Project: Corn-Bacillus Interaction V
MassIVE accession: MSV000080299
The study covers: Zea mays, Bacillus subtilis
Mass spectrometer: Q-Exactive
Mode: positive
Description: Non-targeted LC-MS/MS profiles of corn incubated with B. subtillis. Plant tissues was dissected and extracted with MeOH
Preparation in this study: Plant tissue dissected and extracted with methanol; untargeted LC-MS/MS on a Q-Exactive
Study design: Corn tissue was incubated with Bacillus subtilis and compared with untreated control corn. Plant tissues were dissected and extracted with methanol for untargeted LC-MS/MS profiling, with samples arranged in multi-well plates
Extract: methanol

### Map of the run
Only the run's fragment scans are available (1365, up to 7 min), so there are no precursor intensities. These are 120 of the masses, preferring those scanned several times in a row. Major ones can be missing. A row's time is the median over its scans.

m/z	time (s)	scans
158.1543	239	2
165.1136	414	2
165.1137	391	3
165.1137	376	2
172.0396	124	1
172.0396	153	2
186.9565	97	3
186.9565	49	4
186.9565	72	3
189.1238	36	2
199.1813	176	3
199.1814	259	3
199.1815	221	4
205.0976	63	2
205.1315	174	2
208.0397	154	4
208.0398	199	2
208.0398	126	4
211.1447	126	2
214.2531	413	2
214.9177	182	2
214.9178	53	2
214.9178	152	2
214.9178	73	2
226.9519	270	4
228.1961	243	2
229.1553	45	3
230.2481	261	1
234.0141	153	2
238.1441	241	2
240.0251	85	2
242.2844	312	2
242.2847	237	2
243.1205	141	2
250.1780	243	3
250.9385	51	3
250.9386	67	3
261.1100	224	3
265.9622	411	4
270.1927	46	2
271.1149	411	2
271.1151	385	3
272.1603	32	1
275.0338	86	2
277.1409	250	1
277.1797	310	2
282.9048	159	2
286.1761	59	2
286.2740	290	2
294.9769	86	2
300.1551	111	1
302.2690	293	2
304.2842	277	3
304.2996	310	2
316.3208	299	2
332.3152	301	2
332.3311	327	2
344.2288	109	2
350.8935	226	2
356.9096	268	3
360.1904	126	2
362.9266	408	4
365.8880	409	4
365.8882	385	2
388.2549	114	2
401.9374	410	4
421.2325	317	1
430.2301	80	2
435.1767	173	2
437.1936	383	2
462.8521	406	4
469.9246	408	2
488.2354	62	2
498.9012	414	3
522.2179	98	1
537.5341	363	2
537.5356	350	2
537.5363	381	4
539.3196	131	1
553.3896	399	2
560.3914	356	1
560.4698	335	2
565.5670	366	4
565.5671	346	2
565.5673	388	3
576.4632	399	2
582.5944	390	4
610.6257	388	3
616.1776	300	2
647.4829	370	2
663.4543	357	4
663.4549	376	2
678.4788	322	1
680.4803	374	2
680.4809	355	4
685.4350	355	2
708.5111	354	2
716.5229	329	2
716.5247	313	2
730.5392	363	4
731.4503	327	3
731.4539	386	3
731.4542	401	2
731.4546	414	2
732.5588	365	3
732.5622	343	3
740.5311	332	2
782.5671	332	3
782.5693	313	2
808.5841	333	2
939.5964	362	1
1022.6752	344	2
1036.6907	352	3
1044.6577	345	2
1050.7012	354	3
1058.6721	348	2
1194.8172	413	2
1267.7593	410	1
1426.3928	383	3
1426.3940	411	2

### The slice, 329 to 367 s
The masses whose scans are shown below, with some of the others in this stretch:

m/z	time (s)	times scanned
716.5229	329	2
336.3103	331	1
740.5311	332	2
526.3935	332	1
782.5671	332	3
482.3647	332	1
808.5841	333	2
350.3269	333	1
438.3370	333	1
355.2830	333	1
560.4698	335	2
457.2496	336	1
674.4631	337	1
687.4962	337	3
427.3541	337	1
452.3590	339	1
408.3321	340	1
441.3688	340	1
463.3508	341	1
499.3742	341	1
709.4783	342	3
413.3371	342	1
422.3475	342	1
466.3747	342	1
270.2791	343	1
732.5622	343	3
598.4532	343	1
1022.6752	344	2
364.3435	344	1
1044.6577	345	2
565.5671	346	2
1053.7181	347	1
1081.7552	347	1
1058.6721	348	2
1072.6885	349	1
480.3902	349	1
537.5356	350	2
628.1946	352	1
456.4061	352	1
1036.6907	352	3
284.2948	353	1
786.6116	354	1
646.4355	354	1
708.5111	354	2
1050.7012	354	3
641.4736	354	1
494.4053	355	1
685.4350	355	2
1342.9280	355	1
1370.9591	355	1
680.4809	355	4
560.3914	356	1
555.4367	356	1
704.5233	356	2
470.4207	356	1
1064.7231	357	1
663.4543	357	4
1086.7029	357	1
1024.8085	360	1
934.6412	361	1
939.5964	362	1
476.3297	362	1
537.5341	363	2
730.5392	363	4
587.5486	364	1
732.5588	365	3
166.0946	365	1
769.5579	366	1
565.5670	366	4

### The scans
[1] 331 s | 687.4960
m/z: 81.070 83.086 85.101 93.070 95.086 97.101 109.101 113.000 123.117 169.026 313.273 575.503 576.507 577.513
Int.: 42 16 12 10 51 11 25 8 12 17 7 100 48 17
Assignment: Ion C38H72O8P+, likely [M+H]+ of C38H71O8P; structure open. Confidence 0.97.
Peak assignments:
- 81.070 = C6H9+
- 83.086 = C6H11+
- 85.101 = C6H13+
- 93.070 = C7H9+
- 95.086 = C7H11+
- 97.101 = C7H13+
- 109.101 = C8H13+
- 113.000 = CH6O4P+
- 123.117 = C9H15+
- 169.026 = C4H10O5P+
- 313.273 = C19H37O3+
- 575.503 = C37H67O4+

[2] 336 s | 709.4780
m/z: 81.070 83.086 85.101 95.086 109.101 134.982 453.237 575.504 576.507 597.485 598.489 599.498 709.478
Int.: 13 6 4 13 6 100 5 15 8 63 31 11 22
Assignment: Ion C38H71NaO8P+, likely [M+Na]+ of C38H71O8P; structure open. Confidence 0.96.
Peak assignments:
- 81.070 = C6H9+
- 83.086 = C6H11+
- 85.101 = C6H13+
- 95.086 = C7H11+
- 109.101 = C8H13+
- 134.982 = CH5NaO4P+
- 453.237 = C22H39NaO6P+
- 575.504 = C37H67O4+
- 709.478 = precursor

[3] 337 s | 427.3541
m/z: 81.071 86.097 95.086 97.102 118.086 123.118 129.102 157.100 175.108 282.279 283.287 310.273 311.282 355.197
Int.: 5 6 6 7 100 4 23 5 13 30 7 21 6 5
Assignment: Ion C24H47N2O4+, likely [M+H]+ of C24H46N2O4; structure open. Confidence 0.92. Class: Carboxylic acids and derivatives.
Peak assignments:
- 81.071 = C6H9+
- 86.097 = C5H12N+
- 95.086 = C7H11+
- 97.102 = C7H13+
- 118.086 = C5H12NO2+
- 129.102 = C6H13N2O+
- 175.108 = C7H15N2O3+
- 282.279 = C18H36NO+

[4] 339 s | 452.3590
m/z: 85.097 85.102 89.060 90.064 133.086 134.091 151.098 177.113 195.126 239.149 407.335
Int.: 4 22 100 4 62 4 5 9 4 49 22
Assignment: Ion C23H50NO7+, likely [M+NH4]+ of C23H46O7; structure open. Confidence 0.93.
Structure candidates for C23H46O7 [M+NH4]+, most likely first:
- C=CCCCCCCCCCOCCOCCOCCOCCOCCOCCO (8%)
- CCCCCCCCCCCCOCCOCCOCCOCCOCCOC=O (in silico) (8%)
- something else (84%)
Peak assignments:
- 85.102 = C6H13+
- 89.060 = C4H9O2+
- 133.086 = C6H13O3+
- 177.113 = C8H17O4+
- 239.149 = C10H23O6+

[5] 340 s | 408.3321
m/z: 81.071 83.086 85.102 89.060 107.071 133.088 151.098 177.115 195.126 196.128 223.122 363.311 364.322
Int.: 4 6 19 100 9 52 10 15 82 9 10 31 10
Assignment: Composition C21H46NO6+; not identified further. Confidence 0.91.
Peak assignments:
- 83.086 = C6H11+
- 85.102 = C6H13+
- 195.126 = C11H17NO2+•
- 363.311 = C20H43O5+

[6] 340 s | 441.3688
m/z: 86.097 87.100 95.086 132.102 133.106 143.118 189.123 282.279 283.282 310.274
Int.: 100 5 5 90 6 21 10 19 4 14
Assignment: Ion C25H49N2O4+, likely [M+H]+ of C25H48N2O4; structure open. Confidence 0.93.
Peak assignments:
- 86.097 = C5H12N+
- 95.086 = C7H11+
- 132.102 = C6H14NO2+
- 143.118 = C7H15N2O+
- 189.123 = C8H17N2O3+
- 282.279 = C18H36NO+
- 310.274 = C19H36NO2+

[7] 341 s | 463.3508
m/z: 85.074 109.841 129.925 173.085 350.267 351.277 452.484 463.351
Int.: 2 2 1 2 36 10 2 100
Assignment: Elutes with scan 6, and together they fit one molecule, C25H48N2O4, as [M+H]+ there and [M+Na]+ here. So this ion is probably C25H48N2NaO4+.
Peak assignments:
- 350.267 = C19H37NNaO3+
- 463.351 = precursor

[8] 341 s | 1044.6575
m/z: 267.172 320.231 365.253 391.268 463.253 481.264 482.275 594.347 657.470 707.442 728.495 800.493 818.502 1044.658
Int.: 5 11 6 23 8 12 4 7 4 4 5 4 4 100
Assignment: Formula C52H91N7O13, ion [M+Na]+. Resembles Surfactin B (CC(C)CC1NC(=O)C(CC(=O)O)NC(=O)C(C(C)C)NC(=O)C(CC(C)C)NC(=O)C(CC(C)C)NC(=O)C(CCC(=O)O)NC(=O)CC(CCCCCCCCC(C)C)OC(=O)C(CC(C)C)NC1=O) but not peak for peak; possibly an isomer. The spectrum does not place double bonds or branches.
Peak assignments:
- 267.172 = C17H24NaO+
- 320.231 = C16H31N3NaO2+
- 1044.658 = precursor

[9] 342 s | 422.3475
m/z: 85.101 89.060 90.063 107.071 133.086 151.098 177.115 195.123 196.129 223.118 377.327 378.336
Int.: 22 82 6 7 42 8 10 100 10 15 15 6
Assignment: Ion C22H48NO6+, likely [M+NH4]+ of C22H44O6; structure open. Confidence 0.94.
Structure candidates for C22H44O6 [M+NH4]+, most likely first:
- CCCCCCCCCCCCCOCCOCCOCCOCCOC=O (in silico) (12%)
- something else (88%)
Peak assignments:
- 85.101 = C6H13+
- 195.123 = C8H19O5+
- 223.118 = C9H19O6+
- 377.327 = C21H45O5+

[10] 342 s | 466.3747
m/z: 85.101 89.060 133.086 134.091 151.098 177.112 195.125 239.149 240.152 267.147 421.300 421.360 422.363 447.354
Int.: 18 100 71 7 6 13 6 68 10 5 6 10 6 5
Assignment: Ion C24H52NO7+, likely [M+NH4]+ of C24H48O7; structure open. Confidence 0.96.
Peak assignments:
- 85.101 = C6H13+
- 239.149 = C10H23O6+

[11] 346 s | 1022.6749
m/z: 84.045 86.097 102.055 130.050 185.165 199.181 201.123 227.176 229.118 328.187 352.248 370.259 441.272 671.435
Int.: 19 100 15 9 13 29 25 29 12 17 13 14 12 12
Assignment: Appears at about the same time as scan 8, and together they fit one molecule, C52H91N7O13, as [M+Na]+ there and [M+H]+ here. That would make the ion C52H92N7O13+.
Structure candidates for C52H91N7O13 [M+H]+, most likely first:
- CC(C)CCCCCCCCCC1CC(=O)NC(CCC(=O)O)C(=O)NC(CC(C)C)C(=O)NC(CC(C)C)C(=O)NC(C(C)C)C(=O)NC(CC(=O)O)C(=O)NC(CC(C)C)C(=O)NC(C(C)C)C(=O)O1 (44%)
- CCC(C)CCCCCCCCC1CC(=O)NC(CCC(=O)O)C(=O)NC(CC(C)C)C(=O)NC(CC(C)C)C(=O)NC(C(C)C)C(=O)NC(CC(=O)O)C(=O)NC(CC(C)C)C(=O)NC(C(C)C)C(=O)O1 (12%)
- CCCCCCCCCCCCCC1OC(=O)C(CC(C)C)NC(=O)C(CC(C)C)NC(=O)C(CC(=O)O)NC(=O)C(C(C)C)NC(=O)C(CC(C)C)NC(=O)C(C(C)C)NC(=O)C(CCC(=O)O)NC1=O (4%)
- something else (40%)
Peak assignments:
- 84.045 = C4H6NO+
- 86.097 = C5H12N+
- 102.055 = C4H8NO2+
- 130.050 = C5H8NO3+
- 185.165 = C10H21N2O+
- 199.181 = C11H23N2O+
- 201.123 = C9H17N2O3+
- 227.176 = C12H23N2O2+
- 229.118 = C10H17N2O4+
- 328.187 = C15H26N3O5+
- 352.248 = C20H34NO4+
- 370.259 = C20H36NO5+
- 441.272 = C21H37N4O6+

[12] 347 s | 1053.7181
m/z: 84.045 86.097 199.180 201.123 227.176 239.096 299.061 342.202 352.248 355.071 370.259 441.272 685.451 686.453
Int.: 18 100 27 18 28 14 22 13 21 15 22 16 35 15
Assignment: Ion C53H97N8O13+, likely [M+NH4]+ of C53H93N7O13; structure open. Confidence 0.89.
Structure candidates for C53H93N7O13 [M+NH4]+, most likely first:
- Surfactin C, CC(C)CCCCCCCCCC1CC(O)=NC(CCC(=O)O)C(O)=NC(CC(C)C)C(O)=NC(CC(C)C)C(O)=NC(C(C)C)C(O)=NC(CC(=O)O)C(O)=NC(CC(C)C)C(O)=NC(CC(C)C)C(=O)O1 (11%)
- CCCCCCCCCCCCC1CC(=O)NC(CCC(=O)O)C(=O)NC(CC(C)C)C(=O)NC(CC(C)C)C(=O)NC(C(C)C)C(=O)NC(CC(=O)O)C(=O)NC(CC(C)C)C(=O)NC(CC(C)C)C(=O)O1 (10%)
- CCC(C)CCCCCCCCC1CC(=O)NC(CCC(=O)O)C(=O)NC(CC(C)C)C(=O)NC(CC(C)C)C(=O)NC(C(C)C)C(=O)NC(CC(=O)O)C(=O)NC(CC(C)C)C(=O)NC(C(C)CC)C(=O)O1 (6%)
- CC(C)CCCCCCCCCCC1OC(=O)C(CC(C)C)NC(=O)C(CC(C)C)NC(=O)C(CC(=O)O)NC(=O)C(C(C)C)NC(=O)C(CC(C)C)NC(=O)C(CC(C)C)NC(=O)C(CCC(=O)O)NC1=O (6%)
- something else (67%)
Peak assignments:
- 84.045 = C4H6NO+
- 86.097 = C5H12N+
- 199.180 = C11H23N2O+
- 201.123 = C9H17N2O3+
- 227.176 = C12H23N2O2+
- 342.202 = C16H28N3O5+
- 352.248 = C20H34NO4+
- 355.071 = C21H11N2O4+
- 370.259 = C20H36NO5+

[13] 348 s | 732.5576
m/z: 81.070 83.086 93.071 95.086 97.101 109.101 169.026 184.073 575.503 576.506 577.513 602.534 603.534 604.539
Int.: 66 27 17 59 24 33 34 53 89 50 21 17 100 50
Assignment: Level 3: PC 32:1 | C40H78NO8P | [M+H]+.
Peak assignments:
- 81.070 = C6H9+
- 83.086 = C6H11+
- 93.071 = C7H9+
- 95.086 = C7H11+
- 97.101 = C7H13+
- 109.101 = C8H13+
- 169.026 = C4H10O5P+
- 184.073 = C5H15NO4P+
- 575.503 = C37H67O4+
- 603.534 = C39H71O4+

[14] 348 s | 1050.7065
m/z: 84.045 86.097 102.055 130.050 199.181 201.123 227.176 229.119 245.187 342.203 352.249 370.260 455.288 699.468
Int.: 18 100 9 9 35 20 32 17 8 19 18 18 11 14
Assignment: Ion C54H96N7O13+, likely [M+H]+ of C54H95N7O13; structure open. Confidence 0.96. Class: Peptidomimetics.
Structure candidates for C54H95N7O13 [M+H]+, most likely first:
- CC(C)CCCCCCCCCC1CC(=O)NC(CCC(=O)O)C(=O)NC(CC(C)C)C(=O)NC(CC(C)C)C(=O)NC(CC(C)C)C(=O)NC(CC(=O)O)C(=O)NC(CC(C)C)C(=O)NC(CC(C)C)C(=O)O1 (in silico) (19%)
- [Ile4,7]Surfactin, CCCCCCCCCCCCC1CC(=O)NC(CCC(=O)O)C(=O)NC(CC(C)C)C(=O)NC(CC(C)C)C(=O)NC(C(C)CC)C(=O)NC(CC(=O)O)C(=O)NC(CC(C)C)C(=O)NC(C(C)CC)C(=O)O1 (3%)
- something else (78%)
Peak assignments:
- 84.045 = C4H6NO+
- 86.097 = C5H12N+
- 102.055 = C4H8NO2+
- 130.050 = C5H8NO3+
- 199.181 = C11H23N2O+
- 201.123 = C9H17N2O3+
- 227.176 = C12H23N2O2+
- 229.119 = C10H17N2O4+
- 245.187 = C12H25N2O3+
- 342.203 = C16H28N3O5+

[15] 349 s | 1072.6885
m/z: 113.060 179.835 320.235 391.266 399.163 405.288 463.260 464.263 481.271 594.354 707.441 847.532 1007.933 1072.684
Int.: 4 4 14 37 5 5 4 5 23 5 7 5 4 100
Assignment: [M+Na]+ of C54H95N7O13; probably Surfactin D, CC(C)CCCCCCCCCCC1CC(=O)NC(CCC(=O)O)C(=O)NC(CC(C)C)C(=O)NC(CC(C)C)C(=O)NC(C(C)C)C(=O)NC(CC(=O)O)C(=O)NC(CC(C)C)C(=O)NC(CC(C)C)C(=O)O1 or a near isomer. Confidence 0.77. Class: Peptidomimetics.
Structure candidates for C54H95N7O13 [M+Na]+, most likely first:
- Surfactin D, CC(C)CCCCCCCCCCC1CC(=O)NC(CCC(=O)O)C(=O)NC(CC(C)C)C(=O)NC(CC(C)C)C(=O)NC(C(C)C)C(=O)NC(CC(=O)O)C(=O)NC(CC(C)C)C(=O)NC(CC(C)C)C(=O)O1 (22%)
- CCCC1NC(=O)C(CCC(=O)O)NC(=O)CC(CCCCCCCCCCCC(C)C)OC(=O)C(C(C)C)NC(=O)C(CC(C)C)NC(=O)C(CC(=O)O)NC(=O)C(CC(C)C)NC(=O)C(CC(C)C)NC1=O (4%)
- CCC(C)CCCCCCCCC1CC(=O)NC(CCC(=O)OC)C(=O)NC(CC(C)C)C(=O)NC(CC(C)C)C(=O)NC(C(C)C)C(=O)NC(CC(=O)O)C(=O)NC(CC(C)C)C(=O)NC(CC(C)C)C(=O)O1 (4%)
- something else (70%)
Peak assignments:
- 113.060 = C6H9O2+
- 320.235 = C21H31NNa+
- 391.266 = C16H35N6O5+
- 405.288 = C25H38N2NaO+
- 707.441 = C31H64N4NaO12+
- 1072.684 = precursor

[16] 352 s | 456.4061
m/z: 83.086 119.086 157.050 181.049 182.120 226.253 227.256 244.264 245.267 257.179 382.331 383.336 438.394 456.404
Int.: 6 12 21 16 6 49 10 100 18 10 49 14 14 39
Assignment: Best ion formula, uncertain: C27H54NO4+. Confidence 0.72.
Peak assignments:
- 83.086 = C6H11+
- 119.086 = C9H11+
- 157.050 = C7H9O4+
- 226.253 = C15H32N+
- 244.264 = C15H34NO+
- 382.331 = C23H44NO3+
- 438.394 = C27H52NO3+
- 456.404 = precursor

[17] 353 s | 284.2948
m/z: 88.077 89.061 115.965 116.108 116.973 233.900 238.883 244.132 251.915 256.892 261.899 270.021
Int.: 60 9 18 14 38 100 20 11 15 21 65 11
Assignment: Likely inorganic or metal-containing ion. May be an in-source fragment. Confidence 0.80.

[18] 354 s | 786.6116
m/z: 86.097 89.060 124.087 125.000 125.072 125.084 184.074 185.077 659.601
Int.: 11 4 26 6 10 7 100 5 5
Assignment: By mass alone: 124.087 C6H10N3+, 86.097 C5H12N+. No confident formula. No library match.

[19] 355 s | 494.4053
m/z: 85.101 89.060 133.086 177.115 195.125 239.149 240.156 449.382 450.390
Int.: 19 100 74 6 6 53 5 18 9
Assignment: Ion C26H56NO7+, likely [M+NH4]+ of C26H52O7; structure open. Confidence 0.93.
Peak assignments:
- 85.101 = C6H13+
- 239.149 = C10H23O6+

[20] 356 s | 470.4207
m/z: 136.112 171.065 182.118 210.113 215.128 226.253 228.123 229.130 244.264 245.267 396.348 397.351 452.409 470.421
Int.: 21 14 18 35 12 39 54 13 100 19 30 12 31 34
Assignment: Best ion formula, uncertain: C28H56NO4+. Confidence 0.66.
Peak assignments:
- 136.112 = C9H14N+
- 171.065 = C8H11O4+
- 182.118 = C10H16NO2+
- 215.128 = C11H19O4+
- 226.253 = C15H32N+
- 244.264 = C15H34NO+
- 396.348 = C24H46NO3+
- 452.409 = C28H54NO3+
- 470.421 = precursor

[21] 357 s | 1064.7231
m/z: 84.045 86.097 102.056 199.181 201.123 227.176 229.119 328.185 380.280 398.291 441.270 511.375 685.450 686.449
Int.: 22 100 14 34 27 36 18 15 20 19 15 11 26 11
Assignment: Level 3: related to the [M+H]+ ion of Surfactin A, CC(C)CCCCCCCC1CC(=O)NC(CCC(=O)O)C(=O)NC(CC(C)C)C(=O)NC(CC(C)C)C(=O)NC(C(C)C)C(=O)NC(CC(=O)O)C(=O)NC(CC(C)C)C(=O)NC(CC(C)C)C(=O)O1, with +C4H8 (+56.0626 Da). (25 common, 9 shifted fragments) Likely C55H97N7O13, observed as [M+H]+. The formula is firmer than the structure.
Peak assignments:
- 84.045 = C4H6NO+
- 86.097 = C5H12N+
- 199.181 = C11H23N2O+
- 201.123 = C9H17N2O3+
- 227.176 = C12H23N2O2+
- 229.119 = C10H17N2O4+
- 328.185 = C13H24N6O4+•

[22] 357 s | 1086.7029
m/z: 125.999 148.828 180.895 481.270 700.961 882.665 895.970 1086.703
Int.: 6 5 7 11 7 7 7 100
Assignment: Appears at about the same time as scan 21, and the two masses fit one molecule, C55H97N7O13, as [M+H]+ there and [M+Na]+ here. So this ion is probably C55H97N7NaO13+.

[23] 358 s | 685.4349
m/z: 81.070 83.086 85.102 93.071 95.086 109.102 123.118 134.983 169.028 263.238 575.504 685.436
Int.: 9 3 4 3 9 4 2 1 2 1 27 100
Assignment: Best ion formula, uncertain: C42H63NaO4P+. This ion alone may not settle the call.

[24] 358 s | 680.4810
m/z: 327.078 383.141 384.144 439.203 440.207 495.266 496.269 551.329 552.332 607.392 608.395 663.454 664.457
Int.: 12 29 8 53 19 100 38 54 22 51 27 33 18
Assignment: [M+NH4]+ of C42H63O4P, probably Tris(2,4-di-tert-butylphenyl)phosphate, CC(C)(C)c1ccc(OP(=O)(Oc2ccc(C(C)(C)C)cc2C(C)(C)C)Oc2ccc(C(C)(C)C)cc2C(C)(C)C)c(C(C)(C)C)c1. Confidence 0.86.
Structure candidates for C42H63O4P [M+NH4]+, most likely first:
- Tris(2,4-di-tert-butylphenyl)phosphate, CC(C)(C)c1ccc(OP(=O)(Oc2ccc(C(C)(C)C)cc2C(C)(C)C)Oc2ccc(C(C)(C)C)cc2C(C)(C)C)c(C(C)(C)C)c1 (86%)
- something else (14%)
Peak assignments:
- 327.078 = C18H16O4P+
- 383.141 = C22H24O4P+
- 439.203 = C26H32O4P+
- 495.266 = C30H40O4P+
- 551.329 = C34H48O4P+
- 607.392 = C38H56O4P+
- 663.454 = C42H64O4P+

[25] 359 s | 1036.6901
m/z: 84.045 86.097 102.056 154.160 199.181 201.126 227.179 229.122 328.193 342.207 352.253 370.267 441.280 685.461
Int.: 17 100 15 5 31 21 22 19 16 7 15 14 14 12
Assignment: Ion C53H94N7O13+, likely [M+H]+ of C53H93N7O13; structure open. Confidence 0.91.
Peak assignments:
- 84.045 = C4H6NO+
- 86.097 = C5H12N+
- 102.056 = C4H8NO2+
- 199.181 = C11H23N2O+
- 201.126 = C12H15N3+•
- 227.179 = C17H23+
- 229.122 = C15H17O2+
- 328.193 = C23H24N2+•
- 342.207 = C21H28NO3+
- 370.267 = C14H36N5O6+

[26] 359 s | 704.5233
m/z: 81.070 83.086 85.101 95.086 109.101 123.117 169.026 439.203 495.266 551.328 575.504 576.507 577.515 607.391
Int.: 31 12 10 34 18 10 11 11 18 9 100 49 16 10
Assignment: Ion C38H75NO8P+, likely [M+NH4]+ of C38H71O8P; structure open. Confidence 0.96.
Peak assignments:
- 81.070 = C6H9+
- 83.086 = C6H11+
- 85.101 = C6H13+
- 95.086 = C7H11+
- 109.101 = C8H13+
- 123.117 = C9H15+
- 169.026 = C4H10O5P+
- 575.504 = C37H67O4+

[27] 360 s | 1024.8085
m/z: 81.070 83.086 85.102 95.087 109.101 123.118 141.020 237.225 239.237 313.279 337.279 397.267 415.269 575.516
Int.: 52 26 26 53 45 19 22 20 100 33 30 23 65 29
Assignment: By mass alone: 109.101 C8H13+, 81.070 C6H9+. No confident formula. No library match.

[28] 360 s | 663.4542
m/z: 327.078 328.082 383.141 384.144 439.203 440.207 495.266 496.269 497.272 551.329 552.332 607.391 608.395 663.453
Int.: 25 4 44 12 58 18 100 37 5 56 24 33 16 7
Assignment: Elutes with scan 24, and together they fit one molecule, C42H63O4P, as [M+NH4]+ there and [M+H]+ here. Tris(2,4-di-tert-butylphenyl)phosphate, C42H63O4P, [M+H]+, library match (level 2). SMILES CC(C)(C)c1ccc(OP(=O)(Oc2ccc(C(C)(C)C)cc2C(C)(C)C)Oc2ccc(C(C)(C)C)cc2C(C)(C)C)c(C(C)(C)C)c1 Isomers are not excluded.
Peak assignments:
- 327.078 = C18H16O4P+
- 383.141 = C22H24O4P+
- 439.203 = C26H32O4P+
- 495.266 = C30H40O4P+
- 551.329 = C34H48O4P+
- 607.391 = C38H56O4P+
- 663.453 = precursor

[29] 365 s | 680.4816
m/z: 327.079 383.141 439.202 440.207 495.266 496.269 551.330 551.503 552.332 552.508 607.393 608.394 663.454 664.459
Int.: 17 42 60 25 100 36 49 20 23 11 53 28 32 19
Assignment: [M+NH4]+ of C42H63O4P, probably Tris(2,4-di-tert-butylphenyl)phosphate, CC(C)(C)c1ccc(OP(=O)(Oc2ccc(C(C)(C)C)cc2C(C)(C)C)Oc2ccc(C(C)(C)C)cc2C(C)(C)C)c(C(C)(C)C)c1. Confidence 0.84. Class: Organic phosphoric acids and derivatives.
Structure candidates for C42H63O4P [M+NH4]+, most likely first:
- Tris(2,4-di-tert-butylphenyl)phosphate, CC(C)(C)c1ccc(OP(=O)(Oc2ccc(C(C)(C)C)cc2C(C)(C)C)Oc2ccc(C(C)(C)C)cc2C(C)(C)C)c(C(C)(C)C)c1 (84%)
- something else (16%)
Peak assignments:
- 327.079 = C18H16O4P+
- 383.141 = C22H24O4P+
- 439.202 = C26H32O4P+
- 495.266 = C30H40O4P+
- 551.330 = C34H48O4P+
- 607.393 = C38H56O4P+
- 663.454 = C42H64O4P+

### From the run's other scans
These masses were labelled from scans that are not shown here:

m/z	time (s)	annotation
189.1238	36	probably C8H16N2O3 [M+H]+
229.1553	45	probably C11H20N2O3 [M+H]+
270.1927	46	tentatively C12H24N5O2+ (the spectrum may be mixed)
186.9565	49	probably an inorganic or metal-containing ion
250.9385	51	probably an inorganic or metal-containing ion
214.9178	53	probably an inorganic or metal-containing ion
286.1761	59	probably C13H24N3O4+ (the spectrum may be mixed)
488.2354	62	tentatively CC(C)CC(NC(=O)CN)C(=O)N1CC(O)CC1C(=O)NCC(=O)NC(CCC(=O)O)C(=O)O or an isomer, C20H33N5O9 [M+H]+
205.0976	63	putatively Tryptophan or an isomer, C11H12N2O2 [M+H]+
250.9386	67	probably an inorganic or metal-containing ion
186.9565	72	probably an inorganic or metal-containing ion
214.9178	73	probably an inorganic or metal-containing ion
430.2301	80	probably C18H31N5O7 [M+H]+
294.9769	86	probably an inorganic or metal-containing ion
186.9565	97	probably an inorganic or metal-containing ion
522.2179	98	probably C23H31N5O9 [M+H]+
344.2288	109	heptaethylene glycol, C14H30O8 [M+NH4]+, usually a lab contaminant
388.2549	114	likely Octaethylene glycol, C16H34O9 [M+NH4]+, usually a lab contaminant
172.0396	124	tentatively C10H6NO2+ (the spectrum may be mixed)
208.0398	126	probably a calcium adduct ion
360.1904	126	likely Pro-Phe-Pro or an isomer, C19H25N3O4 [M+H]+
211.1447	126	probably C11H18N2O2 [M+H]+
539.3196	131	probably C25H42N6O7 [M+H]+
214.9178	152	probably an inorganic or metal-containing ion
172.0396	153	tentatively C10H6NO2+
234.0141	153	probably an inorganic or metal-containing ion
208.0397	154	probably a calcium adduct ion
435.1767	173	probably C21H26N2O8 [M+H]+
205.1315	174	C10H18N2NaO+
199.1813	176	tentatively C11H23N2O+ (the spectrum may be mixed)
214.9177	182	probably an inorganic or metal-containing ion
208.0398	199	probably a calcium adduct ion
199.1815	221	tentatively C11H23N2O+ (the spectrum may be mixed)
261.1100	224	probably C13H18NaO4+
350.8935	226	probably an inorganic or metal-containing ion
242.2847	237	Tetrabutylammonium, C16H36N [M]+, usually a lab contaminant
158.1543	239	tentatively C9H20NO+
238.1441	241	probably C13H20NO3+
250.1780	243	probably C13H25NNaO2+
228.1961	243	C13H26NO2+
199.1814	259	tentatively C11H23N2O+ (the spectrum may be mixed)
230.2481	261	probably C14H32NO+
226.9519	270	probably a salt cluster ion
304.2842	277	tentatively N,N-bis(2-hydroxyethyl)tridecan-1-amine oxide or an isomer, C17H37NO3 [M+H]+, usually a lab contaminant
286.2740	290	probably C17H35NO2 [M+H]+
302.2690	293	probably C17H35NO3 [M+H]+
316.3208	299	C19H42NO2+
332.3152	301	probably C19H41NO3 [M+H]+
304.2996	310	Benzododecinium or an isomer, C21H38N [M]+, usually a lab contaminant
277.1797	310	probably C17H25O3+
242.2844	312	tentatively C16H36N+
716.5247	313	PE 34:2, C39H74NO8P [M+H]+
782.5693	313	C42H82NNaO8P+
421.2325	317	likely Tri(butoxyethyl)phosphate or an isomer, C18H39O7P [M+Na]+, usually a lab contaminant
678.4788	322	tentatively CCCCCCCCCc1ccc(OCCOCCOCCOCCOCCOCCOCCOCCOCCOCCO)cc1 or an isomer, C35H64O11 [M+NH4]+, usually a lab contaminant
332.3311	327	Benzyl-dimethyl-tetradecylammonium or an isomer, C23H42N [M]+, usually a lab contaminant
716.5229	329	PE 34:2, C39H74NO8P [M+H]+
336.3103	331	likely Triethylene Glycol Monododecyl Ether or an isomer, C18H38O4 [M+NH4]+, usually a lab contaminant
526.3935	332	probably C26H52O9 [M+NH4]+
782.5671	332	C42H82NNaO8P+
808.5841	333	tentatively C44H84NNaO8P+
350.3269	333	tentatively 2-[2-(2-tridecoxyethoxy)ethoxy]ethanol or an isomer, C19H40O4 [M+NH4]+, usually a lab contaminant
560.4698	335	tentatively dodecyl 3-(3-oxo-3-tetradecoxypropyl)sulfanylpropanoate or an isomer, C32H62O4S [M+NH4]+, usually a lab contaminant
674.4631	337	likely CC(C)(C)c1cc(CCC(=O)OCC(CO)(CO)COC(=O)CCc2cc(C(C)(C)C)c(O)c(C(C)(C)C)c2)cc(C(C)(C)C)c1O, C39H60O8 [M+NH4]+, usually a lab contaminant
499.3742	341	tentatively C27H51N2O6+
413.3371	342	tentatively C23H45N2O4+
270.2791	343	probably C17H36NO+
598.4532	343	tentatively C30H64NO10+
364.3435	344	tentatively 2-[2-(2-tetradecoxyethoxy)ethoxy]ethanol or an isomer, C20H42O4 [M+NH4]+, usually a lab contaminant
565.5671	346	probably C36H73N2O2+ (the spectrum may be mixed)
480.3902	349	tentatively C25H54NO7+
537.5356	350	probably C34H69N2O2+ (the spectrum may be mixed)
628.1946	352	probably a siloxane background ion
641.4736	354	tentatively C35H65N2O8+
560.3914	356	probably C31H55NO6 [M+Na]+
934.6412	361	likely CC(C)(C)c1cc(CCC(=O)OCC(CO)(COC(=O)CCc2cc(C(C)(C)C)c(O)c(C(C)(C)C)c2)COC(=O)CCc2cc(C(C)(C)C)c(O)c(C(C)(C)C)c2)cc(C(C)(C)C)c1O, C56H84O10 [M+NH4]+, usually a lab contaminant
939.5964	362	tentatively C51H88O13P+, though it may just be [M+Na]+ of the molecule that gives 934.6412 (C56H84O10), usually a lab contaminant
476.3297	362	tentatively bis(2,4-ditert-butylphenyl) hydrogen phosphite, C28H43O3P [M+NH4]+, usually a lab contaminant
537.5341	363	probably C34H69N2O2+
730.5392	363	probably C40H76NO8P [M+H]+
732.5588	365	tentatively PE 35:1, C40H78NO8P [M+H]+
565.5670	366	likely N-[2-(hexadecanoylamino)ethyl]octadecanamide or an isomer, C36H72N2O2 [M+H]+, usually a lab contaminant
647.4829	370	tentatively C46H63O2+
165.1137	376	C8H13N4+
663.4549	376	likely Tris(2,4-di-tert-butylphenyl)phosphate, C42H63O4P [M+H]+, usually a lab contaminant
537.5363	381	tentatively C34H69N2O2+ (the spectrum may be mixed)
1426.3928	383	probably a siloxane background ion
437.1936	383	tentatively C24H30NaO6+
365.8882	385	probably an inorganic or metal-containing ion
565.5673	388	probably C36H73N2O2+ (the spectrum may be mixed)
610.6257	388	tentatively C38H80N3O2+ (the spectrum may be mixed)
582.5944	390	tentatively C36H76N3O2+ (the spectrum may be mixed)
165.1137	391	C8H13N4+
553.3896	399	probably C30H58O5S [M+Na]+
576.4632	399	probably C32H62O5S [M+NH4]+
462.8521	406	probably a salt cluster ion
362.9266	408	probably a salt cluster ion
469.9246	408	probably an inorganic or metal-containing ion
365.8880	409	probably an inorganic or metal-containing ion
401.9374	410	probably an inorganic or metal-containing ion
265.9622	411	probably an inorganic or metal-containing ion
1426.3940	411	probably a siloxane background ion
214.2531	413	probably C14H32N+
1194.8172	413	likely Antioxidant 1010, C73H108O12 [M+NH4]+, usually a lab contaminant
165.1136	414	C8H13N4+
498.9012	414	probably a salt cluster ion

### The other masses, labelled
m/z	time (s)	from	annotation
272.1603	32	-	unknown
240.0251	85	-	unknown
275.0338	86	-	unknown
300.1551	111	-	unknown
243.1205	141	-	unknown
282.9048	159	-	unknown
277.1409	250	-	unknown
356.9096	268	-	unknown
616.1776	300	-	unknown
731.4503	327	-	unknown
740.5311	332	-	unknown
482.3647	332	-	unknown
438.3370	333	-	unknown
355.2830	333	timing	probably [M+Na]+ of the molecule that gives 350.3269 (tentatively 2-[2-(2-tridecoxyethoxy)ethoxy]ethanol or an isomer), usually a lab contaminant
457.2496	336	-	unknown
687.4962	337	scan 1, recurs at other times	probably C38H71O8P [M+H]+ (perhaps background, or a peak's tail)
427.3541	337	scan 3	probably C24H46N2O4 [M+H]+
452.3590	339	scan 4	probably C23H46O7 [M+NH4]+
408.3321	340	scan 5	C21H46NO6+
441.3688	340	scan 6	probably C25H48N2O4 [M+H]+
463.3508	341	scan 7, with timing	probably [M+Na]+ of the molecule that gives 441.3688 (C25H48N2O4)
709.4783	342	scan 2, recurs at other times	probably C38H71O8P [M+Na]+ (perhaps background, or a peak's tail)
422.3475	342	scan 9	probably C22H44O6 [M+NH4]+
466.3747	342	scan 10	probably C24H48O7 [M+NH4]+
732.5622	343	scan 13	PC 32:1, C40H78NO8P [M+H]+
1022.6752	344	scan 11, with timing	probably [M+H]+ of the molecule that gives 1044.6577 (tentatively Surfactin B or an isomer)
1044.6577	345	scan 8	tentatively Surfactin B or an isomer, C52H91N7O13 [M+Na]+
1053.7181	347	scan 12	probably C53H93N7O13 [M+NH4]+
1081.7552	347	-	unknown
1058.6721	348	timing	probably [M+Na]+ of the molecule that gives 1036.6907 (C53H93N7O13)
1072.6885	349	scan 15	likely Surfactin D or an isomer, C54H95N7O13 [M+Na]+
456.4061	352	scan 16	tentatively C27H54NO4+
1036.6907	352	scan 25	probably C53H93N7O13 [M+H]+
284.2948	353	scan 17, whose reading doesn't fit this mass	unknown
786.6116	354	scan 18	unknown
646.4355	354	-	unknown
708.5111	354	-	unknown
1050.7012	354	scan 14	probably C54H95N7O13 [M+H]+
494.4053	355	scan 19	probably C26H52O7 [M+NH4]+
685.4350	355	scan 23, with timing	probably [M+Na]+ of the molecule that gives 663.4543 (putatively Tris(2,4-di-tert-butylphenyl)phosphate), usually a lab contaminant
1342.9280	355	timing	probably [2M+NH4]+ of the molecule that gives 663.4543 (putatively Tris(2,4-di-tert-butylphenyl)phosphate), usually a lab contaminant
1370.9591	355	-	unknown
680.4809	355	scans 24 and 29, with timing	probably [M+NH4]+ of the molecule that gives 663.4543 (putatively Tris(2,4-di-tert-butylphenyl)phosphate), usually a lab contaminant
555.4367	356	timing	probably [M+NH4]+ of the molecule that gives 560.3914 (C31H55NO6)
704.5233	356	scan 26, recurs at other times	probably C38H71O8P [M+NH4]+ (perhaps background, or a peak's tail)
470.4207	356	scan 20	tentatively C28H56NO4+
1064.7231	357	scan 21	probably C55H97N7O13 [M+H]+
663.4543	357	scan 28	putatively Tris(2,4-di-tert-butylphenyl)phosphate, C42H63O4P [M+H]+, usually a lab contaminant
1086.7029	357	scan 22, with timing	probably [M+Na]+ of the molecule that gives 1064.7231 (C55H97N7O13)
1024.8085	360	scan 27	unknown
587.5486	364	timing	probably [M+Na]+ of the molecule that gives 565.5670 (likely N-[2-(hexadecanoylamino)ethyl]octadecanamide or an isomer), usually a lab contaminant
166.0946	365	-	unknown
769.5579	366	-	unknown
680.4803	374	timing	probably [M+NH4]+ of the molecule that gives 663.4549 (likely Tris(2,4-di-tert-butylphenyl)phosphate), usually a lab contaminant
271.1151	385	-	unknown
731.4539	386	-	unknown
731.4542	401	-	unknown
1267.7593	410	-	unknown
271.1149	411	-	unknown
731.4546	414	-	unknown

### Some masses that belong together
- At 333 s, 2 masses probably come from one molecule, tentatively 2-[2-(2-tridecoxyethoxy)ethoxy]ethanol or an isomer (C19H40O4), usually a lab contaminant: 350.3269 [M+NH4]+ and 355.2830 [M+Na]+.
- At 340 s, 2 masses probably come from one molecule, C25H48N2O4: 441.3688 [M+H]+ and 463.3508 [M+Na]+.
- At 345 s, 2 masses probably come from one molecule, tentatively Surfactin B or an isomer (C52H91N7O13): 1044.6577 [M+Na]+ and 1022.6752 [M+H]+.
- At 352 s, 2 masses probably come from one molecule, C53H93N7O13: 1036.6907 [M+H]+ and 1058.6721 [M+Na]+.
- At 356 s, 2 masses probably come from one molecule, C31H55NO6: 560.3914 [M+Na]+ and 555.4367 [M+NH4]+.
- At 357 s, 2 masses probably come from one molecule, C55H97N7O13: 1064.7231 [M+H]+ and 1086.7029 [M+Na]+.
- At 357 s, 4 masses probably come from one molecule, putatively Tris(2,4-di-tert-butylphenyl)phosphate (C42H63O4P), usually a lab contaminant: 663.4543 [M+H]+, 685.4350 [M+Na]+, 680.4809 [M+NH4]+ and 1342.9280 [2M+NH4]+.
- At 366 s, 2 masses probably come from one molecule, likely N-[2-(hexadecanoylamino)ethyl]octadecanamide or an isomer (C36H72N2O2), usually a lab contaminant: 565.5670 [M+H]+ and 587.5486 [M+Na]+.
- At 376 s, 2 masses probably come from one molecule, likely Tris(2,4-di-tert-butylphenyl)phosphate (C42H63O4P), usually a lab contaminant: 663.4549 [M+H]+ and 680.4803 [M+NH4]+.